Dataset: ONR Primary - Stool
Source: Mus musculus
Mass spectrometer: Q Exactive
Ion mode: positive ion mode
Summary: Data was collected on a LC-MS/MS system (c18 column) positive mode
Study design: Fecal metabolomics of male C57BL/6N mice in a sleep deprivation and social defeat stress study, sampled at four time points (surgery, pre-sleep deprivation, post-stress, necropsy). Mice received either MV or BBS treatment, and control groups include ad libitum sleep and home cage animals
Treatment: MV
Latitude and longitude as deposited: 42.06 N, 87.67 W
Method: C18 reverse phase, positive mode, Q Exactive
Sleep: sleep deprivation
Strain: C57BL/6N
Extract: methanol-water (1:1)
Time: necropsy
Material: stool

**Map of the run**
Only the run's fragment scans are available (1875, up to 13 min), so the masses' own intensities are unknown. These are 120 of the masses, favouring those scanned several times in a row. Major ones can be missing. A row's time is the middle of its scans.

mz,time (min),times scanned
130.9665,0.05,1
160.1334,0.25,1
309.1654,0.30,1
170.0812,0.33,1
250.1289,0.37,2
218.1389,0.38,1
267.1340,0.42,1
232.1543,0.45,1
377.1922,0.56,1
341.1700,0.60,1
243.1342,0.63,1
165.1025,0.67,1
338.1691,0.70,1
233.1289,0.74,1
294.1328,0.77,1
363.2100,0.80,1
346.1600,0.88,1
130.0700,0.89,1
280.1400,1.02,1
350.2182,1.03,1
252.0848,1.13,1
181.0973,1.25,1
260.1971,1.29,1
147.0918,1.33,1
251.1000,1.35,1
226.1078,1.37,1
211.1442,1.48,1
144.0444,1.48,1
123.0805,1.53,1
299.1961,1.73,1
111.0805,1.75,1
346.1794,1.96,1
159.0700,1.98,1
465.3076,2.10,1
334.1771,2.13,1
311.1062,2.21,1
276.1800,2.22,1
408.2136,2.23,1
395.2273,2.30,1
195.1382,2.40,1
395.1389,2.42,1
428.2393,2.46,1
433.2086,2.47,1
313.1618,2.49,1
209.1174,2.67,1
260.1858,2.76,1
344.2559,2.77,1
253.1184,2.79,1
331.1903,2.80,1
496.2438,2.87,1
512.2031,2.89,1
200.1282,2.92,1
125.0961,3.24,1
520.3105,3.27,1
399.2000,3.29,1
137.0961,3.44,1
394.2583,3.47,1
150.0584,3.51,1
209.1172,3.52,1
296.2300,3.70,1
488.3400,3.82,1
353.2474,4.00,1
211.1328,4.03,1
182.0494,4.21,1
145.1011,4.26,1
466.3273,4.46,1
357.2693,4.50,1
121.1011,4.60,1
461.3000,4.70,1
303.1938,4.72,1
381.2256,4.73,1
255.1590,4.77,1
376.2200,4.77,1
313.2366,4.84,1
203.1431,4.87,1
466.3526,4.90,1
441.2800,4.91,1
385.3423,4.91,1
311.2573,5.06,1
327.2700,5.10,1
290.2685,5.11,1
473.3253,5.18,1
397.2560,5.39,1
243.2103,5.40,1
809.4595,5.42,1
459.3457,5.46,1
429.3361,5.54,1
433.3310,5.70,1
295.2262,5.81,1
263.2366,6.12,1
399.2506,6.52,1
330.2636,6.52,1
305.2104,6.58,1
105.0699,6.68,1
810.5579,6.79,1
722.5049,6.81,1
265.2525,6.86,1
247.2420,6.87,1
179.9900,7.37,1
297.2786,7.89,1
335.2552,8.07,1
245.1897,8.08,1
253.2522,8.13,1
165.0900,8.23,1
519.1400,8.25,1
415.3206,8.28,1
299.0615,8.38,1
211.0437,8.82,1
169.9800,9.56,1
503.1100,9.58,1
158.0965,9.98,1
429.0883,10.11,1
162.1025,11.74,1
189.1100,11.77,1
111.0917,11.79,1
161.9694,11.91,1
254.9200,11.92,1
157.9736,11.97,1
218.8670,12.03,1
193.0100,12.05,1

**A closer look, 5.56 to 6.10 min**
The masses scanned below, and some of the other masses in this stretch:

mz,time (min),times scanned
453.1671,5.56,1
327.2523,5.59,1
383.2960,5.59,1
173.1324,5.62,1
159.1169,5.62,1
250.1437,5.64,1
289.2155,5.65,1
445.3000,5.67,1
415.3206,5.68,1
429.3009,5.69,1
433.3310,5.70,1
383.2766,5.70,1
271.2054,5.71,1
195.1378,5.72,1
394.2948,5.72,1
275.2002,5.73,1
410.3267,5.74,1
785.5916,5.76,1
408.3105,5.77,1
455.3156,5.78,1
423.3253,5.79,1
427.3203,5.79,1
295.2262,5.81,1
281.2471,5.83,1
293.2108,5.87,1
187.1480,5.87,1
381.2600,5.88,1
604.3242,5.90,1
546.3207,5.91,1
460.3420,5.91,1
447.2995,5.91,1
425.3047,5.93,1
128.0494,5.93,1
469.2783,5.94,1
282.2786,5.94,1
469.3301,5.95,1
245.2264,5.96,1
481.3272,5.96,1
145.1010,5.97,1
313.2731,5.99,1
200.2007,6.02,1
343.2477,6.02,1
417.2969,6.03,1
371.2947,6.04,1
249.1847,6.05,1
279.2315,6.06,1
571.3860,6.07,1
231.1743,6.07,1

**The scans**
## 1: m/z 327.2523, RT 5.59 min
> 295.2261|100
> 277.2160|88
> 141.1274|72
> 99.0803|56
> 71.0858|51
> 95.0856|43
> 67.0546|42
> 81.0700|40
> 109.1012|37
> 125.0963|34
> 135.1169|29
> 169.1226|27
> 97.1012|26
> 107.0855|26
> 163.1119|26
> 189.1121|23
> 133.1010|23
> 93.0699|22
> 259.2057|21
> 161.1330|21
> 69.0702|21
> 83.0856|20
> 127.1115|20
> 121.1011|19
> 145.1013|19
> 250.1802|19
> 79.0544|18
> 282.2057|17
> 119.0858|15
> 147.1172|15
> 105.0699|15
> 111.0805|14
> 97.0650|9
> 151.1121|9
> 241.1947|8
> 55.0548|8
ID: C19H35O4+; most likely C19H34O4 as [M+H]+. No structure assigned. Class: Fatty Acyls.
Annotated peaks: 295.2261 C18H31O3+ (CH4O lost); 277.2160 C18H29O2+; 259.2057 C18H27O+; 241.1947 C18H25+; 189.1121 C9H17O4+; 169.1226 C10H17O2+; 163.1119 C11H15O+; 161.1330 C12H17+; 151.1121 C10H15O+; 147.1172 C11H15+; 145.1013 C11H13+; 141.1274 C9H17O+; 135.1169 C10H15+; 133.1010 C10H13+; 127.1115 C8H15O+; 125.0963 C8H13O+; 121.1011 C9H13+; 119.0858 C9H11+; 111.0805 C7H11O+; 109.1012 C8H13+; 107.0855 C8H11+; 105.0699 C8H9+; 99.0803 C6H11O+; 97.1012 C7H13+; 97.0650 C6H9O+; 95.0856 C7H11+; 93.0699 C7H9+; 83.0856 C6H11+; 81.0700 C6H9+; 79.0544 C6H7+; 71.0858 C5H11+; 69.0702 C5H9+; 67.0546 C5H7+; 55.0548 C4H7+
Candidates for C19H34O4 [M+H]+, with the chance of each: CCCCCC(=O)CCCC(=O)CCCCCCCC(=O)OC (in silico) 12%; other 88%

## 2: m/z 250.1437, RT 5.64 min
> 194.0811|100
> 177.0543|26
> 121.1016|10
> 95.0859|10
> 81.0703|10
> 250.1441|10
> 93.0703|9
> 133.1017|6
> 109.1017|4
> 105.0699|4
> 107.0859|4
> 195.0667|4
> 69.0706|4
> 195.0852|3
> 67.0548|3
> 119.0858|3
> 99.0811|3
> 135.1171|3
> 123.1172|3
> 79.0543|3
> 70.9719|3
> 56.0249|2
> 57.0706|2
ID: Ion formula C14H20NO3+; adduct and structure open.
Annotated peaks: 250.1441 C14H20NO3+ precursor; 194.0811 C10H12NO3+ (C4H8 lost); 177.0543 C10H9O3+ (C4H11N lost); 133.1017 C10H13+; 121.1016 C9H13+; 109.1017 C8H13+; 107.0859 C8H11+; 105.0699 C8H9+; 95.0859 C7H11+; 93.0703 C7H9+; 81.0703 C6H9+

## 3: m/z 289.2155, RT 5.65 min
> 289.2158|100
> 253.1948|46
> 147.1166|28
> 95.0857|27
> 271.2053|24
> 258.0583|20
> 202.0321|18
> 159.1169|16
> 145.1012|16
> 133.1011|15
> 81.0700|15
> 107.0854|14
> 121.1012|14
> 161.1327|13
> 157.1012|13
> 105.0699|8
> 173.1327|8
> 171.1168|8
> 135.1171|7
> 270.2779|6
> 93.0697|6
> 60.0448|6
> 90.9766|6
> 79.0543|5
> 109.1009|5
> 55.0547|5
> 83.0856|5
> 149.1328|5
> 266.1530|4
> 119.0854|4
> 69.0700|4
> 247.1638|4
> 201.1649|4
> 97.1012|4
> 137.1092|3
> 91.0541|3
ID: Ion formula C19H29O2+; adduct and structure open. Class: Steroids and steroid derivatives.
Annotated peaks: 289.2158 C19H29O2+ precursor; 271.2053 C19H27O+ (H2O lost); 253.1948 C19H25+ (2 H2O lost); 173.1327 C13H17+; 171.1168 C13H15+; 161.1327 C12H17+; 159.1169 C12H15+; 157.1012 C12H13+; 149.1328 C11H17+; 147.1166 C11H15+; 145.1012 C11H13+; 135.1171 C10H15+; 133.1011 C10H13+; 121.1012 C9H13+; 119.0854 C9H11+; 109.1009 C8H13+; 107.0854 C8H11+; 105.0699 C8H9+; 97.1012 C7H13+; 95.0857 C7H11+; 93.0697 C7H9+; 91.0541 C7H7+; 83.0856 C6H11+; 81.0700 C6H9+; 79.0543 C6H7+; 69.0700 C5H9+; 55.0547 C4H7+

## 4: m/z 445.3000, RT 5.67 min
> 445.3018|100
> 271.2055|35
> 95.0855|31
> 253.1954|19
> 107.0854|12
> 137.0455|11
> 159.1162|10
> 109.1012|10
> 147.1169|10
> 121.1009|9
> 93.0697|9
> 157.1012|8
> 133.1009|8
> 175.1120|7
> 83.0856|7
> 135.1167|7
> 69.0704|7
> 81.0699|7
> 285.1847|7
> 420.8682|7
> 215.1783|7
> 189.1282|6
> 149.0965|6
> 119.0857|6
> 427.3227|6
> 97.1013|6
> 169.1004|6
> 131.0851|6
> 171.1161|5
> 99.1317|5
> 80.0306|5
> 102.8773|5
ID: Small ions: 171.1161 C13H15+, 159.1162 C12H15+, 157.1012 C12H13+, 149.0965 C10H13O+, 147.1169 C11H15+, 135.1167 C10H15+, 133.1009 C10H13+, 131.0851 C10H11+, 121.1009 C9H13+, 119.0857 C9H11+, 109.1012 C8H13+, 107.0854 C8H11+, 97.1013 C7H13+, 95.0855 C7H11+, 93.0697 C7H9+, 83.0856 C6H11+, 81.0699 C6H9+, 69.0704 C5H9+.

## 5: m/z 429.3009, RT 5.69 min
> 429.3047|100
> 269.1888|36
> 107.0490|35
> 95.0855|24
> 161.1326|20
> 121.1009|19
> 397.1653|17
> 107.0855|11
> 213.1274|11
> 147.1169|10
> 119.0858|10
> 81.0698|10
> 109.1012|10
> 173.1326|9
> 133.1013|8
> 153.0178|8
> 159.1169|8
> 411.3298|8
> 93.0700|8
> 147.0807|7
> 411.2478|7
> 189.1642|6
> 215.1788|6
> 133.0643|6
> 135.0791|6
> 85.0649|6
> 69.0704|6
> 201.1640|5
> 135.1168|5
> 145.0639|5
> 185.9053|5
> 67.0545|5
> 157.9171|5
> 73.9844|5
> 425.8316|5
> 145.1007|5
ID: Small ions: 173.1326 C13H17+, 161.1326 C12H17+, 159.1169 C12H15+, 147.1169 C11H15+, 145.1007 C11H13+, 135.1168 C10H15+, 133.1013 C10H13+, 121.1009 C9H13+, 119.0858 C9H11+, 109.1012 C8H13+, 107.0855 C8H11+, 107.0490 C7H7O+, 95.0855 C7H11+, 93.0700 C7H9+, 85.0649 C5H9O+, 81.0698 C6H9+, 69.0704 C5H9+, 67.0545 C5H7+. Formula candidates: C27H41O4+ 0.31.

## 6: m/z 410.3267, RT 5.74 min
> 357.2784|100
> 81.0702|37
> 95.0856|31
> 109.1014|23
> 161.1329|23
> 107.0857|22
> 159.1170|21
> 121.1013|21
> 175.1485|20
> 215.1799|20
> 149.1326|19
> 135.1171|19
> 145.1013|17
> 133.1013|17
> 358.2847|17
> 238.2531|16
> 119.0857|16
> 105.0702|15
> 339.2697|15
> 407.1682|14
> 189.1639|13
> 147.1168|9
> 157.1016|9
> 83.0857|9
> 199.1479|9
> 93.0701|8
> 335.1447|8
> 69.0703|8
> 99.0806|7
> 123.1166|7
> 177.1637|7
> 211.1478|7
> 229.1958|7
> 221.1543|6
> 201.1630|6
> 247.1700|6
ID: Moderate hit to ChenoDeoxyCholic acid, CC(CCC(=O)O)C1CCC2C3C(O)CC4CC(O)CCC4(C)C3CCC12C; C24H40O4 as [M+NH4]+. The formula is firmer than the structure. The isomer Deoxycholic acid (CC(CCC(=O)O)C1CCC2C3CCC4CC(O)CCC4(C)C3CC(O)C12C) fits about as well.
Annotated peaks: 357.2784 C24H37O2+ (2 H2O + NH3 lost); 339.2697 C24H35O+; 221.1543 C14H21O2+; 215.1799 C16H23+; 201.1630 C15H21+; 189.1639 C14H21+; 175.1485 C13H19+; 161.1329 C12H17+; 159.1170 C12H15+; 149.1326 C11H17+; 147.1168 C11H15+; 145.1013 C11H13+; 135.1171 C10H15+; 133.1013 C10H13+; 123.1166 C9H15+; 121.1013 C9H13+; 119.0857 C9H11+; 109.1014 C8H13+; 107.0857 C8H11+; 105.0702 C8H9+; 95.0856 C7H11+; 93.0701 C7H9+; 83.0857 C6H11+; 81.0702 C6H9+; 69.0703 C5H9+

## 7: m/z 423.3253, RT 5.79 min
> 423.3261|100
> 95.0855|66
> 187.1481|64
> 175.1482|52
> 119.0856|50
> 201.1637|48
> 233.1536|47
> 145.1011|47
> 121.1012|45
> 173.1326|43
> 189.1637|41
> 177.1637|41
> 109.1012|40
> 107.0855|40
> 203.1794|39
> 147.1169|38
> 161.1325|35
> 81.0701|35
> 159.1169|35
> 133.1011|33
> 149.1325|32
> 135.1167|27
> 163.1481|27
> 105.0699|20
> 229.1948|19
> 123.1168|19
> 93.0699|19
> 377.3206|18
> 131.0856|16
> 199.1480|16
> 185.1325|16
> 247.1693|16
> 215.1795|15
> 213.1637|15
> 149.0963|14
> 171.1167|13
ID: Ion formula C29H43O2+; adduct and structure open.
Annotated peaks: 423.3261 C29H43O2+ precursor; 377.3206 C28H41+ (CH2O2 lost); 247.1693 C16H23O2+; 233.1536 C15H21O2+; 229.1948 C17H25+; 215.1795 C16H23+; 213.1637 C16H21+; 203.1794 C15H23+; 201.1637 C15H21+; 199.1480 C15H19+; 189.1637 C14H21+; 187.1481 C14H19+; 185.1325 C14H17+; 177.1637 C13H21+; 175.1482 C13H19+; 173.1326 C13H17+; 171.1167 C13H15+; 163.1481 C12H19+; 161.1325 C12H17+; 159.1169 C12H15+; 149.1325 C11H17+; 149.0963 C10H13O+; 147.1169 C11H15+; 145.1011 C11H13+; 135.1167 C10H15+; 133.1011 C10H13+; 131.0856 C10H11+; 123.1168 C9H15+; 121.1012 C9H13+; 119.0856 C9H11+; 109.1012 C8H13+; 107.0855 C8H11+; 105.0699 C8H9+; 95.0855 C7H11+; 93.0699 C7H9+; 81.0701 C6H9+

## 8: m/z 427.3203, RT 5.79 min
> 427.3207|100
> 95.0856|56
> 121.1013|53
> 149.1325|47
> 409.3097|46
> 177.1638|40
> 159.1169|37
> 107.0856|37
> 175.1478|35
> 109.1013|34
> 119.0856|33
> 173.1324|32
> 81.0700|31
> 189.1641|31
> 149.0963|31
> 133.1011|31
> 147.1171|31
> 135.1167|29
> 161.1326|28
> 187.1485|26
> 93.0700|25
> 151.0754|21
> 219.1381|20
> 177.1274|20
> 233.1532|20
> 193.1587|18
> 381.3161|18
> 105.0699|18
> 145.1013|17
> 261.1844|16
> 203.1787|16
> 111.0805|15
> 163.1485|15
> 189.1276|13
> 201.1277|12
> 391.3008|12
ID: Level 3: related to the [M+H]+ ion of 3-Hydroxy-11-ursen-28,13-olide, CC1CCC23CCC4(C)C5(C)CCC6C(C)(C)C(O)CCC6(C)C5C=CC4(OC2=O)C3C1C, with -C2H4 (-28.0313 Da). Formula C28H42O3, [M+H]+. The link is tentative.
Annotated peaks: 427.3207 C28H43O3+ precursor; 409.3097 C28H41O2+ (H2O lost); 381.3161 C27H41O+ (CH2O2 lost); 219.1381 C14H19O2+; 203.1787 C15H23+; 193.1587 C13H21O+; 189.1641 C14H21+; 187.1485 C14H19+; 177.1638 C13H21+; 175.1478 C13H19+; 173.1324 C13H17+; 163.1485 C12H19+; 161.1326 C12H17+; 159.1169 C12H15+; 149.1325 C11H17+; 147.1171 C11H15+; 145.1013 C11H13+; 135.1167 C10H15+; 133.1011 C10H13+; 121.1013 C9H13+; 119.0856 C9H11+; 111.0805 C7H11O+; 109.1013 C8H13+; 107.0856 C8H11+; 105.0699 C8H9+; 95.0856 C7H11+; 93.0700 C7H9+; 81.0700 C6H9+

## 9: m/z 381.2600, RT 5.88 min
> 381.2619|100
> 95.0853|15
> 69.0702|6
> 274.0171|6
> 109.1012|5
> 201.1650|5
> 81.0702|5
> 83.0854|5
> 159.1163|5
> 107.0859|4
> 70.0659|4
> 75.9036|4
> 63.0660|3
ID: Small ions: 159.1163 C12H15+, 109.1012 C8H13+, 107.0859 C8H11+, 95.0853 C7H11+, 83.0854 C6H11+, 81.0702 C6H9+, 69.0702 C5H9+.

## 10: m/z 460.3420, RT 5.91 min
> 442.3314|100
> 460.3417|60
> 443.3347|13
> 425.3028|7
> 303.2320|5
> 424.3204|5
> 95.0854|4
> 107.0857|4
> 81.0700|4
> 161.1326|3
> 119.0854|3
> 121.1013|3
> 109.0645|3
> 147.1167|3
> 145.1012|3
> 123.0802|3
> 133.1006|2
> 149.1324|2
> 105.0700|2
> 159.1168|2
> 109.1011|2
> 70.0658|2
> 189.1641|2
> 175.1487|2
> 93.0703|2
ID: Ion formula C28H46NO4+; adduct and structure open.
Annotated peaks: 460.3417 C28H46NO4+ precursor; 442.3314 C28H44NO3+ (H2O lost); 424.3204 C28H42NO2+ (2 H2O lost); 303.2320 C20H31O2+; 107.0857 C8H11+; 95.0854 C7H11+

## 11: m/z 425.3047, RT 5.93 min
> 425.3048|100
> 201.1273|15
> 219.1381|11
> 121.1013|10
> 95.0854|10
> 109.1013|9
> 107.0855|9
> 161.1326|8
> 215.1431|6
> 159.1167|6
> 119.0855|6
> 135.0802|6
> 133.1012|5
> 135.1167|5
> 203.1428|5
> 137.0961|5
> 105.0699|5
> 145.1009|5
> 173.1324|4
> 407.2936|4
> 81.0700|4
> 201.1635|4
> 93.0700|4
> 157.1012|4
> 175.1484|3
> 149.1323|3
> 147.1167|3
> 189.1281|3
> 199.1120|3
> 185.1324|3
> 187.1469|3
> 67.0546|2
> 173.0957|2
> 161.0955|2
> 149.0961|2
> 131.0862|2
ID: Ion formula C28H41O3+; adduct and structure open.
Annotated peaks: 425.3048 C28H41O3+ precursor; 407.2936 C28H39O2+ (H2O lost); 219.1381 C14H19O2+; 215.1431 C15H19O+; 203.1428 C14H19O+; 201.1635 C15H21+; 201.1273 C14H17O+; 199.1120 C14H15O+; 189.1281 C13H17O+; 185.1324 C14H17+; 175.1484 C13H19+; 173.1324 C13H17+; 173.0957 C12H13O+; 161.1326 C12H17+; 161.0955 C11H13O+; 159.1167 C12H15+; 157.1012 C12H13+; 149.1323 C11H17+; 149.0961 C10H13O+; 147.1167 C11H15+; 145.1009 C11H13+; 137.0961 C9H13O+; 135.1167 C10H15+; 135.0802 C9H11O+; 133.1012 C10H13+; 131.0862 C10H11+; 121.1013 C9H13+; 119.0855 C9H11+; 109.1013 C8H13+; 107.0855 C8H11+; 105.0699 C8H9+; 95.0854 C7H11+; 93.0700 C7H9+; 81.0700 C6H9+; 67.0546 C5H7+

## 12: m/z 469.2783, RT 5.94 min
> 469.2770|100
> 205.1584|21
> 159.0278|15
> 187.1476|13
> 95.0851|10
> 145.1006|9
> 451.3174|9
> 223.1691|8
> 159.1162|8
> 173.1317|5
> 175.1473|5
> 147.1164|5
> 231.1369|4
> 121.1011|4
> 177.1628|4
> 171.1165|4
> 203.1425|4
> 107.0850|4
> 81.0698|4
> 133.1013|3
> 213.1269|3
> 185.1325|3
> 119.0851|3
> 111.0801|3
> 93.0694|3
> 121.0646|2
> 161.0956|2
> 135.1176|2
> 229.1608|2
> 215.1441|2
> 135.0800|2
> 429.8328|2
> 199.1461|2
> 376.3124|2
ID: Small ions: 173.1317 C13H17+, 171.1165 C13H15+, 159.1162 C12H15+, 147.1164 C11H15+, 145.1006 C11H13+, 135.1176 C10H15+, 133.1013 C10H13+, 121.1011 C9H13+, 119.0851 C9H11+, 107.0850 C8H11+, 95.0851 C7H11+, 93.0694 C7H9+, 81.0698 C6H9+.

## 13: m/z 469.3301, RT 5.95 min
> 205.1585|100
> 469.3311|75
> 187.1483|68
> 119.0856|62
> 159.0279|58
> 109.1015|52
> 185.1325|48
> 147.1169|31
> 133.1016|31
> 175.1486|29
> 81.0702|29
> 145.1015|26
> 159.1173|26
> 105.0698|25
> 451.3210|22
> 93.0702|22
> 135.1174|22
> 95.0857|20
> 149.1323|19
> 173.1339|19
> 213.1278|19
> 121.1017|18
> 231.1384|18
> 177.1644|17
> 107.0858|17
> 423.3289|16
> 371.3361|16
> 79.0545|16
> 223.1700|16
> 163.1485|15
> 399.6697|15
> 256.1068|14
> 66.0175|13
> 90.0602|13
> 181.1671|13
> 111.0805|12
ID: Ion formula C30H45O4+; adduct and structure open.
Annotated peaks: 469.3311 C30H45O4+ precursor; 451.3210 C30H43O3+ (H2O lost); 231.1384 C15H19O2+; 223.1700 C14H23O2+; 213.1278 C15H17O+; 205.1585 C14H21O+; 187.1483 C14H19+; 185.1325 C14H17+; 177.1644 C13H21+; 175.1486 C13H19+; 163.1485 C12H19+; 159.1173 C12H15+; 149.1323 C11H17+; 147.1169 C11H15+; 145.1015 C11H13+; 135.1174 C10H15+; 133.1016 C10H13+; 121.1017 C9H13+; 119.0856 C9H11+; 111.0805 C7H11O+; 109.1015 C8H13+; 107.0858 C8H11+; 105.0698 C8H9+; 95.0857 C7H11+; 93.0702 C7H9+; 81.0702 C6H9+; 79.0545 C6H7+

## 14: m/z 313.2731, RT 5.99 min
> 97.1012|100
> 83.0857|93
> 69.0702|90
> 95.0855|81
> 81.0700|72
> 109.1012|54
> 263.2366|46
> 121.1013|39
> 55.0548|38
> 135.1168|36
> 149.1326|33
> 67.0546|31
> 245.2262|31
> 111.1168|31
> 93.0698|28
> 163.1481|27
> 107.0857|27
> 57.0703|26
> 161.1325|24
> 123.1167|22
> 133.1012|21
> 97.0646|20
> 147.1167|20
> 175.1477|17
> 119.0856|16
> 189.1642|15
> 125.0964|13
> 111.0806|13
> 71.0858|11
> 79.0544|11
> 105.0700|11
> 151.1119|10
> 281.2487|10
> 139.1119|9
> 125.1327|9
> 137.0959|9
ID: Ion formula C19H37O3+; adduct and structure open.
Annotated peaks: 281.2487 C18H33O2+ (CH4O lost); 263.2366 C18H31O+; 245.2262 C18H29+; 163.1481 C12H19+; 161.1325 C12H17+; 151.1119 C10H15O+; 149.1326 C11H17+; 147.1167 C11H15+; 139.1119 C9H15O+; 137.0959 C9H13O+; 135.1168 C10H15+; 133.1012 C10H13+; 125.1327 C9H17+; 125.0964 C8H13O+; 123.1167 C9H15+; 121.1013 C9H13+; 119.0856 C9H11+; 111.1168 C8H15+; 111.0806 C7H11O+; 109.1012 C8H13+; 107.0857 C8H11+; 105.0700 C8H9+; 97.1012 C7H13+; 97.0646 C6H9O+; 95.0855 C7H11+; 93.0698 C7H9+; 83.0857 C6H11+; 81.0700 C6H9+; 79.0544 C6H7+; 71.0858 C5H11+; 69.0702 C5H9+; 67.0546 C5H7+; 57.0703 C4H9+; 55.0548 C4H7+

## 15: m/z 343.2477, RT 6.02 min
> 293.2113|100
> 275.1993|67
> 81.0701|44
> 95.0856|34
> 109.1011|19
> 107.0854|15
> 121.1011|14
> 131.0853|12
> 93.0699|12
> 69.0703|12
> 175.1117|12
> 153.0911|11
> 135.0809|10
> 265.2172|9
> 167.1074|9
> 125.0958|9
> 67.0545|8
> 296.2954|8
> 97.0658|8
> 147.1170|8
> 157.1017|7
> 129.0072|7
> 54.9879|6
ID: C19H35O5+; most likely C19H34O5 as [M+H]+. No structure assigned.
Annotated peaks: 293.2113 C18H29O3+; 265.2172 C17H29O2+ (C2H6O3 lost); 175.1117 C12H15O+; 167.1074 C10H15O2+; 157.1017 C12H13+; 153.0911 C9H13O2+; 147.1170 C11H15+; 135.0809 C9H11O+; 131.0853 C10H11+; 125.0958 C8H13O+; 121.1011 C9H13+; 109.1011 C8H13+; 107.0854 C8H11+; 97.0658 C6H9O+; 95.0856 C7H11+; 93.0699 C7H9+; 81.0701 C6H9+; 69.0703 C5H9+; 67.0545 C5H7+

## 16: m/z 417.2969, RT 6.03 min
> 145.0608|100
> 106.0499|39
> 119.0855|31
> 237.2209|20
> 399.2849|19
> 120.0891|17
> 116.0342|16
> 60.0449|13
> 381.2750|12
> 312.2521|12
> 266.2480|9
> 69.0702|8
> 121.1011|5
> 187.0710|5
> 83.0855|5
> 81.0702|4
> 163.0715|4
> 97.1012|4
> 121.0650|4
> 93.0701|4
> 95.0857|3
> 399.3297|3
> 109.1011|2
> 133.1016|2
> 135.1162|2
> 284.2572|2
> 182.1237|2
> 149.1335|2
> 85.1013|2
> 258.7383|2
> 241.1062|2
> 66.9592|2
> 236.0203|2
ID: C21H41N2O6+; most likely C21H40N2O6 as [M+H]+. No structure assigned. A better scan would help confirm this.
Annotated peaks: 399.2849 C21H39N2O5+ (H2O lost); 381.2750 C21H37N2O4+ (2 H2O lost); 312.2521 C18H34NO3+; 266.2480 C17H32NO+; 237.2209 C16H29O+; 187.0710 C7H11N2O4+; 163.0715 C5H11N2O4+; 145.0608 C5H9N2O3+; 121.1011 C9H13+; 119.0855 C9H11+; 116.0342 C4H6NO3+; 106.0499 C3H8NO3+; 83.0855 C6H11+; 81.0702 C6H9+; 69.0702 C5H9+; 60.0449 C2H6NO+
Candidates for C21H40N2O6 [M+H]+, with the chance of each: CCCCCCCCCCCCCC(O)CC(=O)NCC(=O)NC(CO)C(=O)O (in silico) 11%; CC(C)CCCCCCCCCCC(O)CC(=O)NCC(=O)NC(CO)C(=O)O (in silico) 4%; other 85%

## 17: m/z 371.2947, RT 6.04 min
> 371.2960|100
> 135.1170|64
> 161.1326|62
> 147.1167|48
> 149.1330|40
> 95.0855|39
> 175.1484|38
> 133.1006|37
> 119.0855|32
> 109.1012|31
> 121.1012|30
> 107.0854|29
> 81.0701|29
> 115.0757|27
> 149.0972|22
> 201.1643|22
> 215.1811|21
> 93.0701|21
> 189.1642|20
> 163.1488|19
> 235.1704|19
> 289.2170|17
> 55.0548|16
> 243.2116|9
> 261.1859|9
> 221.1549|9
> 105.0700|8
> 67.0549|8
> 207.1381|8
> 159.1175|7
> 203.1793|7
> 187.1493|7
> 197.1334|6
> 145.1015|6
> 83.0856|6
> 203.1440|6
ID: Ion formula C25H39O2+; adduct and structure open. Class: Steroids and steroid derivatives.
Annotated peaks: 371.2960 C25H39O2+ precursor; 289.2170 C19H29O2+ (C6H10 lost); 261.1859 C17H25O2+; 243.2116 C18H27+; 207.1381 C13H19O2+; 203.1793 C15H23+; 203.1440 C14H19O+; 201.1643 C15H21+; 197.1334 C15H17+; 189.1642 C14H21+; 175.1484 C13H19+; 163.1488 C12H19+; 161.1326 C12H17+; 159.1175 C12H15+; 149.1330 C11H17+; 147.1167 C11H15+; 145.1015 C11H13+; 135.1170 C10H15+; 133.1006 C10H13+; 121.1012 C9H13+; 119.0855 C9H11+; 115.0757 C6H11O2+; 109.1012 C8H13+; 107.0854 C8H11+; 105.0700 C8H9+; 95.0855 C7H11+; 93.0701 C7H9+; 83.0856 C6H11+; 81.0701 C6H9+; 67.0549 C5H7+; 55.0548 C4H7+

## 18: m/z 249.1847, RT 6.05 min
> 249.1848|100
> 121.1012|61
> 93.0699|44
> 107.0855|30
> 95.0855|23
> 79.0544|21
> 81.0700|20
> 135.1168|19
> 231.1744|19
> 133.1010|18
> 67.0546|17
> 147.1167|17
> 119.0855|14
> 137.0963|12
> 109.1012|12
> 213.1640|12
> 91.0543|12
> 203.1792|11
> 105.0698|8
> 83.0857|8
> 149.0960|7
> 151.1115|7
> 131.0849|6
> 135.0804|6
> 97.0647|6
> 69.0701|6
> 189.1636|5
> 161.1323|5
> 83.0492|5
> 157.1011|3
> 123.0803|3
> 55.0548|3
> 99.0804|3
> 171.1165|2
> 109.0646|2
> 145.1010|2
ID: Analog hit: FA 18:4 | [M+H]+ | delta -28.0313 | -C2H4. Formula C16H24O2, [M+H]+. Most simply C2H4 fewer (chain two carbons shorter), position undetermined. Treat the relationship as a lead only.
Annotated peaks: 249.1848 C16H25O2+ precursor; 231.1744 C16H23O+ (H2O lost); 171.1165 C13H15+; 161.1323 C12H17+ (C4H8O2 lost); 151.1115 C10H15O+ (C6H10O lost); 147.1167 C11H15+; 145.1010 C11H13+; 137.0963 C9H13O+; 135.1168 C10H15+; 133.1010 C10H13+; 131.0849 C10H11+; 123.0803 C8H11O+; 121.1012 C9H13+; 119.0855 C9H11+; 109.1012 C8H13+; 109.0646 C7H9O+; 107.0855 C8H11+; 105.0698 C8H9+; 99.0804 C6H11O+; 97.0647 C6H9O+; 95.0855 C7H11+; 93.0699 C7H9+; 91.0543 C7H7+; 83.0857 C6H11+; 83.0492 C5H7O+; 81.0700 C6H9+; 79.0544 C6H7+; 69.0701 C5H9+; 67.0546 C5H7+; 55.0548 C4H7+

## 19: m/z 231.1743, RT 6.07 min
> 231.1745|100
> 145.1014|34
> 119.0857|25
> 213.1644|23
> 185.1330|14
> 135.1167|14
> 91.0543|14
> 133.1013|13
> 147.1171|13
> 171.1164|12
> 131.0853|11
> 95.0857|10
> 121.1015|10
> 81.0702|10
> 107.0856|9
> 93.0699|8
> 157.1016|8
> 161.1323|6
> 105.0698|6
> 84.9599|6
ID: Appears at about the same time as scan 18, and together they fit one molecule, C16H24O2, as [M+H]+ there and [M+H-H2O]+ here. That would make the ion C16H23O+.
Annotated peaks: 231.1745 C16H23O+ precursor; 213.1644 C16H21+ (H2O lost); 185.1330 C14H17+ (C2H6O lost); 171.1164 C13H15+ (C3H8O lost); 161.1323 C12H17+ (C4H6O lost); 157.1016 C12H13+ (C4H10O lost); 147.1171 C11H15+ (C5H8O lost); 145.1014 C11H13+ (C5H10O lost); 135.1167 C10H15+ (C6H8O lost); 133.1013 C10H13+ (C6H10O lost); 131.0853 C10H11+; 121.1015 C9H13+; 119.0857 C9H11+; 107.0856 C8H11+; 105.0698 C8H9+; 95.0857 C7H11+; 93.0699 C7H9+; 91.0543 C7H7+; 81.0702 C6H9+

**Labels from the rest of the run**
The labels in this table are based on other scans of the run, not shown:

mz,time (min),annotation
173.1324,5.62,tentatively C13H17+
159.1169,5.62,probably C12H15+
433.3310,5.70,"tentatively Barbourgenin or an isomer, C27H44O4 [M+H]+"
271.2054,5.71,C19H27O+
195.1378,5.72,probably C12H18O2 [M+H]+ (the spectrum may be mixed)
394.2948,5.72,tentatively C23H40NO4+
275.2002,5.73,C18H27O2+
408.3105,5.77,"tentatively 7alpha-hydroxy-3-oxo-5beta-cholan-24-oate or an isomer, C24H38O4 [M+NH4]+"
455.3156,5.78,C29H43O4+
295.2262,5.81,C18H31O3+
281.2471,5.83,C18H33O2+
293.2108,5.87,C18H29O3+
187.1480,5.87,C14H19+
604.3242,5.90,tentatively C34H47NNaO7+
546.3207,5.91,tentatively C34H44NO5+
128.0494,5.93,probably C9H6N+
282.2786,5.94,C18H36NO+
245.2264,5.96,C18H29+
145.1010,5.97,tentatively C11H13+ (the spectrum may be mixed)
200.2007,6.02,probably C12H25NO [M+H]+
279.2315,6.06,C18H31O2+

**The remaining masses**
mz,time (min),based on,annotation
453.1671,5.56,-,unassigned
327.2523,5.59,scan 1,probably C19H34O4 [M+H]+
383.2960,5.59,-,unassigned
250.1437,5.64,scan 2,C14H20NO3+
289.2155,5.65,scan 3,C19H29O2+
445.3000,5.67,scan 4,unassigned
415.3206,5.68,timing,probably [M+H-H2O]+ of the molecule that gives 433.3310 (tentatively Barbourgenin or an isomer)
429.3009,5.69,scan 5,unassigned
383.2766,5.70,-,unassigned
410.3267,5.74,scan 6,"tentatively ChenoDeoxyCholic acid or an isomer, C24H40O4 [M+NH4]+"
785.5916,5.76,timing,probably [2M+H]+ of the molecule that gives 410.3267 (tentatively ChenoDeoxyCholic acid or an isomer)
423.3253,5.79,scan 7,C29H43O2+
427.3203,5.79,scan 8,probably C28H42O3 [M+H]+
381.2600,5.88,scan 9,unassigned
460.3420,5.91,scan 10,C28H46NO4+
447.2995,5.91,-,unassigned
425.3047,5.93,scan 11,C28H41O3+
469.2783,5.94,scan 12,unassigned
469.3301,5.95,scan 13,C30H45O4+
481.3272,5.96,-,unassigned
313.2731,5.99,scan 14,C19H37O3+
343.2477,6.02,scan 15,probably C19H34O5 [M+H]+
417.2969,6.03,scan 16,probably C21H40N2O6 [M+H]+
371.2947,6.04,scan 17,"C25H39O2+, in a PEG-type series, so probably a contaminant"
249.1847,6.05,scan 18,probably C16H24O2 [M+H]+
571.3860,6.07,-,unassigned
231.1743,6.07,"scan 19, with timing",probably [M+H-H2O]+ of the molecule that gives 249.1847 (C16H24O2)

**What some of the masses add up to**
- At 5.70 min, 2 masses probably come from one molecule, tentatively Barbourgenin or an isomer (C27H44O4): 433.3310 [M+H]+ and 415.3206 [M+H-H2O]+.
- At 5.74 min, 2 masses probably come from one molecule, tentatively ChenoDeoxyCholic acid or an isomer (C24H40O4): 410.3267 [M+NH4]+ and 785.5916 [2M+H]+.
- At 6.05 min, 2 masses probably come from one molecule, C16H24O2: 249.1847 [M+H]+ and 231.1743 [M+H-H2O]+.